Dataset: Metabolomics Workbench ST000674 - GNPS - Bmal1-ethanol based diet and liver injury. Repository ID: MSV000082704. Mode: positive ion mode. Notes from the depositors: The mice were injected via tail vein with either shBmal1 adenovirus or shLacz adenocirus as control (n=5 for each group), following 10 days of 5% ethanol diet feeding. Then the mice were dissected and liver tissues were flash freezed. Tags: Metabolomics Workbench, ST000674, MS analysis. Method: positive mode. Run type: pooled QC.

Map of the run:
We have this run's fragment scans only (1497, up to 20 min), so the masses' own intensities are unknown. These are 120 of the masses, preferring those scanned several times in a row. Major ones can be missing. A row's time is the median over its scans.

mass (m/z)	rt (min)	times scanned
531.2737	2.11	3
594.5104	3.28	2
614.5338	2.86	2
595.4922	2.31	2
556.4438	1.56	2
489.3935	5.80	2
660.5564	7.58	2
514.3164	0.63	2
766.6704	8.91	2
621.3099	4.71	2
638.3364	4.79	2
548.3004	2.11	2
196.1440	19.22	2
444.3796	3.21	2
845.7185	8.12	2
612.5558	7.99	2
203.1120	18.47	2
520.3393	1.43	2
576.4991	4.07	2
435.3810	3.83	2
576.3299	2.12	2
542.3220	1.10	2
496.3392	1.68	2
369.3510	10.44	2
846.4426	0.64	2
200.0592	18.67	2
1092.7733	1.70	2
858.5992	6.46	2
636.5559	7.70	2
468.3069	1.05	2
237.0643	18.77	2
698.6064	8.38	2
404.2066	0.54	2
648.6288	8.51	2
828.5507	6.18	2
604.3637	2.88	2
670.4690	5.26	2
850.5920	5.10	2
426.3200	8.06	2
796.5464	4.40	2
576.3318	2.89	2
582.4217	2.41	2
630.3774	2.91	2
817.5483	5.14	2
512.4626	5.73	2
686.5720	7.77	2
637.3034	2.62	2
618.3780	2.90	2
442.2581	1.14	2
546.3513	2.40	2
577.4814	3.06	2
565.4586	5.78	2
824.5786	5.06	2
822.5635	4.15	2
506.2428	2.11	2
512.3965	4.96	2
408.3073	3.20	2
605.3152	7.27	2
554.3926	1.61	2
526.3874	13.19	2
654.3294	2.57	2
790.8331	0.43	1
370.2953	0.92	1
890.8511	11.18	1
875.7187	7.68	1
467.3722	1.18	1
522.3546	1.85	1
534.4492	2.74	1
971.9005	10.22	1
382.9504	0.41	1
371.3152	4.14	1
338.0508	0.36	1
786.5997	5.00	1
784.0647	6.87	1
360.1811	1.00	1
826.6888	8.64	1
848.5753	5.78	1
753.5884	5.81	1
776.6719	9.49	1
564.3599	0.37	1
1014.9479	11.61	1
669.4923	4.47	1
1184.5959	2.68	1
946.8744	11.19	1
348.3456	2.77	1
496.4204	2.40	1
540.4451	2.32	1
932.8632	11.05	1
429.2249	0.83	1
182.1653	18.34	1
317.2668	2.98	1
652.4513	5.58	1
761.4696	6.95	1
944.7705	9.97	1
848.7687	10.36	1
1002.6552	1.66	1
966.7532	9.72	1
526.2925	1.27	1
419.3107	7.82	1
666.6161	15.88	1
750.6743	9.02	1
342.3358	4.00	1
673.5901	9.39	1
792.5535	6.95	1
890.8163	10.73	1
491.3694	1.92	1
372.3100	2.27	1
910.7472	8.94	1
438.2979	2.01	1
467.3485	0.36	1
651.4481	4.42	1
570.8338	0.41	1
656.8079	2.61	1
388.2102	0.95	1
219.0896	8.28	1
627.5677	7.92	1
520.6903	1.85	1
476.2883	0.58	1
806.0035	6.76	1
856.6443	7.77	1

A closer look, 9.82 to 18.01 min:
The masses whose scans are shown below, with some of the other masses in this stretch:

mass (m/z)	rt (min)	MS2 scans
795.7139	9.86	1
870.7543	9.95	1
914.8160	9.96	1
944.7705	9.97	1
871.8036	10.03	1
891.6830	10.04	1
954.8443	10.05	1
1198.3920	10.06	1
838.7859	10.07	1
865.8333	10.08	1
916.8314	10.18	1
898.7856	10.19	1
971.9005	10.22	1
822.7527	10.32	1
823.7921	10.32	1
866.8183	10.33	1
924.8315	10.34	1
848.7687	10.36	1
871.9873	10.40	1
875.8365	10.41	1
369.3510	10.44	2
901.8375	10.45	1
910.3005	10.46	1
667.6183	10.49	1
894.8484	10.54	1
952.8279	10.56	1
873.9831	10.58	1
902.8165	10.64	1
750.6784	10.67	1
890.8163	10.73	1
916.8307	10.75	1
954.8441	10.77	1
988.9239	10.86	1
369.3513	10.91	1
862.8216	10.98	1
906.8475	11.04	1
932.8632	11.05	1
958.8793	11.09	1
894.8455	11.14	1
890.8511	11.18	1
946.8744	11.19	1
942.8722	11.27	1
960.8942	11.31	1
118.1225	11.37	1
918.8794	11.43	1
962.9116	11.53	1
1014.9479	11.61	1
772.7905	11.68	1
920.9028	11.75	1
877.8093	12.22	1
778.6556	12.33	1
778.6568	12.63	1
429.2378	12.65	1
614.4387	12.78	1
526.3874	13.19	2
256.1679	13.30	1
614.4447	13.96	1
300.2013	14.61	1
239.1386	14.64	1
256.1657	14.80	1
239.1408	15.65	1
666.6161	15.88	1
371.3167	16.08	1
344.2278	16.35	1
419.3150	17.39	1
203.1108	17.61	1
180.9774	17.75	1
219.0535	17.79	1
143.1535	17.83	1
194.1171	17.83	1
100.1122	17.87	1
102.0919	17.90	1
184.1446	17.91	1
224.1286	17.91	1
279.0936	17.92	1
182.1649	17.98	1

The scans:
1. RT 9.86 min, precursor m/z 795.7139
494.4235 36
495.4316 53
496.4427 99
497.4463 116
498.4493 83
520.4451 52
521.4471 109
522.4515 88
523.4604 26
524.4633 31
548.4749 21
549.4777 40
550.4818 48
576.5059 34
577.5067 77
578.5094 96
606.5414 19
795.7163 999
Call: Tentative composition C48H95N2O6+. Another ion of the same compound would help confirm this.

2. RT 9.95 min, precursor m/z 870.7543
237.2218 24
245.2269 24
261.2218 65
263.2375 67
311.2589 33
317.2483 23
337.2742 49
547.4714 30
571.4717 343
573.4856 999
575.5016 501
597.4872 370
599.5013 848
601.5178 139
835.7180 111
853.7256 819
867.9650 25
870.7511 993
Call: Fragments: 853.7256 C55H97O6+, 599.5013 C39H67O4+, 573.4856 C37H65O4+. triacylglycerol; TG 52:5; C55H96O6; [M+NH4]+. Only the total of carbons and double bonds is known.

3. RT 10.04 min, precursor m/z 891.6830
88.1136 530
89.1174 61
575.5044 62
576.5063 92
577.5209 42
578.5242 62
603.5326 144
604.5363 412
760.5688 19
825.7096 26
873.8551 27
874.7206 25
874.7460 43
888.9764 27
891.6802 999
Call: Elutes with scan 2, and the two masses fit one molecule, C55H96O6, as [M+NH4]+ there and [M+K]+ here. So this ion is probably C55H96KO6+.

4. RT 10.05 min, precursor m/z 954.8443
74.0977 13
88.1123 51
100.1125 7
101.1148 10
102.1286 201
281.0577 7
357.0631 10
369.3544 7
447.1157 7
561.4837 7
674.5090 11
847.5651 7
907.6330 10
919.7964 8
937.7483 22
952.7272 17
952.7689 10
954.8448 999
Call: Tentative composition C61H112NO6+. This scan alone may not settle the call.

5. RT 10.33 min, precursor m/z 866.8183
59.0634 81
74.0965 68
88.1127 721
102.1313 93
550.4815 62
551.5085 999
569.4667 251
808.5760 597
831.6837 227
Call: Tentative composition C54H108NO6+.

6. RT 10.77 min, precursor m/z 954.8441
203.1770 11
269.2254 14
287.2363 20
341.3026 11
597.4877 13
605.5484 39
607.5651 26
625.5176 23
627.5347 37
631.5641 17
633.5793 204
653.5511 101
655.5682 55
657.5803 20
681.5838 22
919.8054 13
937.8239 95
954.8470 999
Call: triacylglycerol; TG 58:5; C61H108O6; [M+NH4]+. Only the total of carbons and double bonds is known.

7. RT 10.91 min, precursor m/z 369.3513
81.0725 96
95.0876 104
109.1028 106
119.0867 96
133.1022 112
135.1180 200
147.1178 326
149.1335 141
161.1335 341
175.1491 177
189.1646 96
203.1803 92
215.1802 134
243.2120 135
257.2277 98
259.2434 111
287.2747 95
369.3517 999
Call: Formula: undetermined. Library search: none.

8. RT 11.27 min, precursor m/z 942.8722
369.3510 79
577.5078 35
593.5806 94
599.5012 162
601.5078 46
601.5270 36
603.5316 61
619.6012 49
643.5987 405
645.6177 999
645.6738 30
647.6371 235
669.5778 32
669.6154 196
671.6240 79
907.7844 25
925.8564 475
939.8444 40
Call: Tentative composition C61H114NO5+. What was isolated is the M+2 isotope of that ion.

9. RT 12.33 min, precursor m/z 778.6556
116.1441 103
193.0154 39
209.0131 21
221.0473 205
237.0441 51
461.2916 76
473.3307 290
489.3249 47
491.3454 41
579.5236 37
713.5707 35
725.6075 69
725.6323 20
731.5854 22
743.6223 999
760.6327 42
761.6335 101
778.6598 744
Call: Losses from the precursor: H2O + NH3 to 743.6223. Fragments with one fitting formula: 116.1441 C7H18N+. Formula: undetermined. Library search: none.

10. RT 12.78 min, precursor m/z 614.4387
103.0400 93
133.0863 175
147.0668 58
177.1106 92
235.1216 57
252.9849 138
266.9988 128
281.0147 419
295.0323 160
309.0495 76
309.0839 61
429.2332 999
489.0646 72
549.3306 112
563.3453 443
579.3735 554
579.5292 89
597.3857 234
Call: Fragments with one fitting formula: 147.0668 C7H7N4+, 133.0863 C6H13O3+. Commonly read as 133.0863 (polyethylene glycol unit), though other structures fit. Formula: undetermined. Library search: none.

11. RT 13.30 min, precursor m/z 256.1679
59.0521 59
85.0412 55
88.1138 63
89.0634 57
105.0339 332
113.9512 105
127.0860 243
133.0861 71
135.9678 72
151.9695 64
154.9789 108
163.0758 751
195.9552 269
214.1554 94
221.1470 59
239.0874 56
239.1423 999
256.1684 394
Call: Losses from the precursor: NH3 to 239.1423. Formula: undetermined. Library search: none.

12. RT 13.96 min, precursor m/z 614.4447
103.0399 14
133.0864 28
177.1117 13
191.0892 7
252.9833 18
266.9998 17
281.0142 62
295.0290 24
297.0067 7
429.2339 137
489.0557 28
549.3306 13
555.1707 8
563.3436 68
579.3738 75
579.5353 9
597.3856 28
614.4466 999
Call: Fragments: 429.2339 C18H37O11+, 177.1117 C8H17O4+, 133.0864 C6H13O3+, 103.0399 C4H7O3+. [M+NH4]+ of C30H60O11; a weak lead is CCCCCCCCCCCCOCCOCCOCCOCCOCCOCCOCCOCCOCC(=O)O or something close to it.

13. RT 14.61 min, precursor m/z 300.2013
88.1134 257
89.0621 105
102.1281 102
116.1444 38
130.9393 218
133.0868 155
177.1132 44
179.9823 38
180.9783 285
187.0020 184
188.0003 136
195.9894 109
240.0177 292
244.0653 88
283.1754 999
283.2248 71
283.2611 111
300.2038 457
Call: Losses from the precursor: NH3 to 283.1754. Tentative composition C12H30NO7+. The call may need more than this one scan.

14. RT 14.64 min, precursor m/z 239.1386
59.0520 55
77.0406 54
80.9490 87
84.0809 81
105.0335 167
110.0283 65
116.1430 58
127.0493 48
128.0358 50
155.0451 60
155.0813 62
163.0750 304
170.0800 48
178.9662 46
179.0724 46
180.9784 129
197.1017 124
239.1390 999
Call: Fragments with one fitting formula: 155.0451 C6H7N2O3+, 84.0809 C5H10N+. Commonly read as 84.0809 (lysine or pipecolate immonium), though other structures fit. Formula: undetermined. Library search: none.

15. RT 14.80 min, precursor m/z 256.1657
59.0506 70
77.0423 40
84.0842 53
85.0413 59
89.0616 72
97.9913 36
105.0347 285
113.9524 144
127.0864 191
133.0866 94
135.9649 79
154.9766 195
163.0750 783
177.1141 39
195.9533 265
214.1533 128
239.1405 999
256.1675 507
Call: Losses from the precursor: NH3 to 239.1405. Fragments with one fitting formula: 133.0866 C6H13O3+. Formula: undetermined. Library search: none.

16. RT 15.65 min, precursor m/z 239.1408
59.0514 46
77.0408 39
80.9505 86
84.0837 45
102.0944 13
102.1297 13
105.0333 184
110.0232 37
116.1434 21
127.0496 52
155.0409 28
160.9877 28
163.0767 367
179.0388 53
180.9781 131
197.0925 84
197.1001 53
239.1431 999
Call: Fragments with one fitting formula: 116.1434 C7H18N+. Formula: undetermined. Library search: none.

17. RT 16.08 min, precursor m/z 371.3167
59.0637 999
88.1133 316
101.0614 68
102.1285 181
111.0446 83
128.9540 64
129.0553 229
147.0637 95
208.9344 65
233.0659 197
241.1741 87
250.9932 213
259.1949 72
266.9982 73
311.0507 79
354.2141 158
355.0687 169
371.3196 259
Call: Fragments with one fitting formula: 129.0553 C6H9O3+, 111.0446 C6H7O2+, 102.1285 C6H16N+. Formula: undetermined. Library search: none.

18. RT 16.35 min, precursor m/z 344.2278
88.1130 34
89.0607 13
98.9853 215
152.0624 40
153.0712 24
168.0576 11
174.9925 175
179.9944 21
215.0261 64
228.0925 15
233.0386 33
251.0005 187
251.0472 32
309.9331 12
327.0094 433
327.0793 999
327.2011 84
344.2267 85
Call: Tentative composition C14H34NO8+. The call may need more than this one scan. Some main peaks are unassigned, so the spectrum may be mixed.

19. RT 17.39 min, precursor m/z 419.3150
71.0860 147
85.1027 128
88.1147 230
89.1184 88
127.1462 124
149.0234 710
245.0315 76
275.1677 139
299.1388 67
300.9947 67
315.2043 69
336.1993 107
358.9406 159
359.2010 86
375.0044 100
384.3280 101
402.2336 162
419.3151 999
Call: [M+H]+ of C26H42O4; a weak lead is Diisononyl phthalate, CC(C)CCCCCCOC(=O)c1ccccc1C(=O)OCCCCCCC(C)C or something close to it.

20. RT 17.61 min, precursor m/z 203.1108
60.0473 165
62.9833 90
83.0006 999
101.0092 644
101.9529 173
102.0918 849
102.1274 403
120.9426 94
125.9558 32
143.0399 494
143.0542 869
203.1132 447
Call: Formula: undetermined. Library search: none.

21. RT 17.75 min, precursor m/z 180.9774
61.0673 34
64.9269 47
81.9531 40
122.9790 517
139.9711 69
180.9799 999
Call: Reads as inorganic or metal-containing ion.

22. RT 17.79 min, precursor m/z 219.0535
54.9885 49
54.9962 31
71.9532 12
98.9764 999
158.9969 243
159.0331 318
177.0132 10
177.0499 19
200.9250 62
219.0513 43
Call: Reads as metal adduct ion.

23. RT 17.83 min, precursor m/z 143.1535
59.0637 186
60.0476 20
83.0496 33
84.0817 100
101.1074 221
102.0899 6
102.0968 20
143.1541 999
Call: Losses from the precursor: C3H6 to 101.1074. Ion C8H19N2+, likely [M+H]+ of C8H18N2; structure open. Likely class: Organonitrogen compounds.
Candidates for C8H18N2 [M+H]+, with the chance of each:
  0.09 N,N'-di(propan-2-yl)ethene-1,2-diamine, CC(C)NC=CNC(C)C
  0.07 N,N'-di(propan-2-yl)ethanimidamide, CC(=NC(C)C)NC(C)C
  0.84 not listed

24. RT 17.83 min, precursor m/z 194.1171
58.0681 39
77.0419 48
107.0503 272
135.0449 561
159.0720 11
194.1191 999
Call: Losses from the precursor: C3H9N to 135.0449. Composition C11H16NO2+; not identified further. This scan alone may not settle the call.

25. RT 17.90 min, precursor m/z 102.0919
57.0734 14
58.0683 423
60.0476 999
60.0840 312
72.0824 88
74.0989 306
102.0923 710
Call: Tentative composition C5H12NO+.

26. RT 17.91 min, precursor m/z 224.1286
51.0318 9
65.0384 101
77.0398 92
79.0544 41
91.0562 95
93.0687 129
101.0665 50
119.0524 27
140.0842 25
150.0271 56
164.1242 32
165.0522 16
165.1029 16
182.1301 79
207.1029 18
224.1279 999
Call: Losses from the precursor: NH3 to 207.1029. Assigned ions: 79.0544 C6H7+, 65.0384 C5H5+. Tentative composition C12H18NO3+.

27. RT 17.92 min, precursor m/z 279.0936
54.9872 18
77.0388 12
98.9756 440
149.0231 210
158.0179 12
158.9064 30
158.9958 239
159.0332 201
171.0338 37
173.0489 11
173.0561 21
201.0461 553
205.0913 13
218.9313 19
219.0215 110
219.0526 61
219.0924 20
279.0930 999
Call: Losses from the precursor: C6H6 to 201.0461. [M+H]+ of C18H15OP: Triphenylphosphine oxide, O=P(c1ccccc1)(c1ccccc1)c1ccccc1, or an isomer much like it.

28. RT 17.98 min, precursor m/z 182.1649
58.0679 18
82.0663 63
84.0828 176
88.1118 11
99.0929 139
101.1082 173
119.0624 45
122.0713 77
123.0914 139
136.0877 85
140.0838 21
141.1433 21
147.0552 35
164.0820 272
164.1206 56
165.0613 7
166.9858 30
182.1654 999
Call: Losses from the precursor: C3H9N to 123.0914. Tentative composition C10H20N3+. The call may need more than this one scan.

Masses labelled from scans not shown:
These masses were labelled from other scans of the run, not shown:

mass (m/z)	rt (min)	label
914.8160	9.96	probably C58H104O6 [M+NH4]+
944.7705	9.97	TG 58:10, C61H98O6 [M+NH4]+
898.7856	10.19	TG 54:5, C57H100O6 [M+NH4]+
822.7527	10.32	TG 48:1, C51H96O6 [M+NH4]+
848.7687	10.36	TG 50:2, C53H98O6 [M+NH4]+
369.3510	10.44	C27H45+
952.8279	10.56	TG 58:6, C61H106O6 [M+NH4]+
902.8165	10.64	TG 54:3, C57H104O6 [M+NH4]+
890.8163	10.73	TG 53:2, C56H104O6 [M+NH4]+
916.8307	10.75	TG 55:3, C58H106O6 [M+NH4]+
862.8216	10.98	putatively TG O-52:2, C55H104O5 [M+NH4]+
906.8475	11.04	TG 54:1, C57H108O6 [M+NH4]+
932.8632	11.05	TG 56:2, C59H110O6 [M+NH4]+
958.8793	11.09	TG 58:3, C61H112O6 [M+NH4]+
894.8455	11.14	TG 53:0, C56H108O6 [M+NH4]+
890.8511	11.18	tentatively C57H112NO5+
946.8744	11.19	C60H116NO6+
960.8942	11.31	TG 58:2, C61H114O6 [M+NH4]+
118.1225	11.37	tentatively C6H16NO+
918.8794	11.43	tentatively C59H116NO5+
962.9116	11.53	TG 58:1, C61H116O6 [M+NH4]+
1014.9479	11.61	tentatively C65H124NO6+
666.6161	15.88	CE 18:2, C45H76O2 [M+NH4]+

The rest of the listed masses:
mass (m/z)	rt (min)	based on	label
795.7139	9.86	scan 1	tentatively C48H95N2O6+
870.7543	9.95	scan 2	TG 52:5, C55H96O6 [M+NH4]+
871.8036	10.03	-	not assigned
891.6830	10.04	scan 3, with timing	probably [M+K]+ of the molecule that gives 870.7543 (TG 52:5)
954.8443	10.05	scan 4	tentatively C61H112NO6+
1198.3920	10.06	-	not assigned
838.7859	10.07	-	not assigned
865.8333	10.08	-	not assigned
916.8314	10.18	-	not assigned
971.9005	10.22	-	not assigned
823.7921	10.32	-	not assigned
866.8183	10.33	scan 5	tentatively C54H108NO6+
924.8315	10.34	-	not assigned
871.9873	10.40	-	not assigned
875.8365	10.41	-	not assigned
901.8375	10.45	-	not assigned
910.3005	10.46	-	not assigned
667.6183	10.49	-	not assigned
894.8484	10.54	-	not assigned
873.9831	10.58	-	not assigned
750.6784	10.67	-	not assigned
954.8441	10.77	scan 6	TG 58:5, C61H108O6 [M+NH4]+
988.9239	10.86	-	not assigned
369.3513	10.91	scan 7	not assigned
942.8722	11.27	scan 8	perhaps an isotope peak of C61H114NO5+
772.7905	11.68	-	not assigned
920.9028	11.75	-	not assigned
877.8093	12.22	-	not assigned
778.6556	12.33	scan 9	not assigned
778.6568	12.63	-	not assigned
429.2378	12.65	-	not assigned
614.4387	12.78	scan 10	not assigned
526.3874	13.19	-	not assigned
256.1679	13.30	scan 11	not assigned
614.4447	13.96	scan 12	tentatively CCCCCCCCCCCCOCCOCCOCCOCCOCCOCCOCCOCCOCC(=O)O or an isomer, C30H60O11 [M+NH4]+, usually a lab contaminant
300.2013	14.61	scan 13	tentatively C12H30NO7+
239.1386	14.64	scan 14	not assigned
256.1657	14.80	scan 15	not assigned
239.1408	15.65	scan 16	not assigned
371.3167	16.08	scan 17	not assigned
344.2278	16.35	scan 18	tentatively C14H34NO8+ (the spectrum may be mixed)
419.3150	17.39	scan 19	tentatively Diisononyl phthalate or an isomer, C26H42O4 [M+H]+, usually a lab contaminant
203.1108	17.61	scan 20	not assigned
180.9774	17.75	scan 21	probably an inorganic or metal-containing ion
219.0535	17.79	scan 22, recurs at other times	probably a metal adduct ion (perhaps background, or a peak's tail)
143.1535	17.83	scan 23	probably C8H18N2 [M+H]+
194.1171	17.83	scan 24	probably C11H16NO2+
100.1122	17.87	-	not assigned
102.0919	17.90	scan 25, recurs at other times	tentatively C5H12NO+ (perhaps background, or a peak's tail)
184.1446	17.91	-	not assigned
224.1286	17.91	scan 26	tentatively C12H18NO3+
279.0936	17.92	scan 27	likely Triphenylphosphine oxide or an isomer, C18H15OP [M+H]+, usually a lab contaminant
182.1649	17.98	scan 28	tentatively C10H20N3+

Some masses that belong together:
- At 9.95 min, 2 masses probably come from one molecule, TG 52:5 (C55H96O6): 870.7543 [M+NH4]+ and 891.6830 [M+K]+.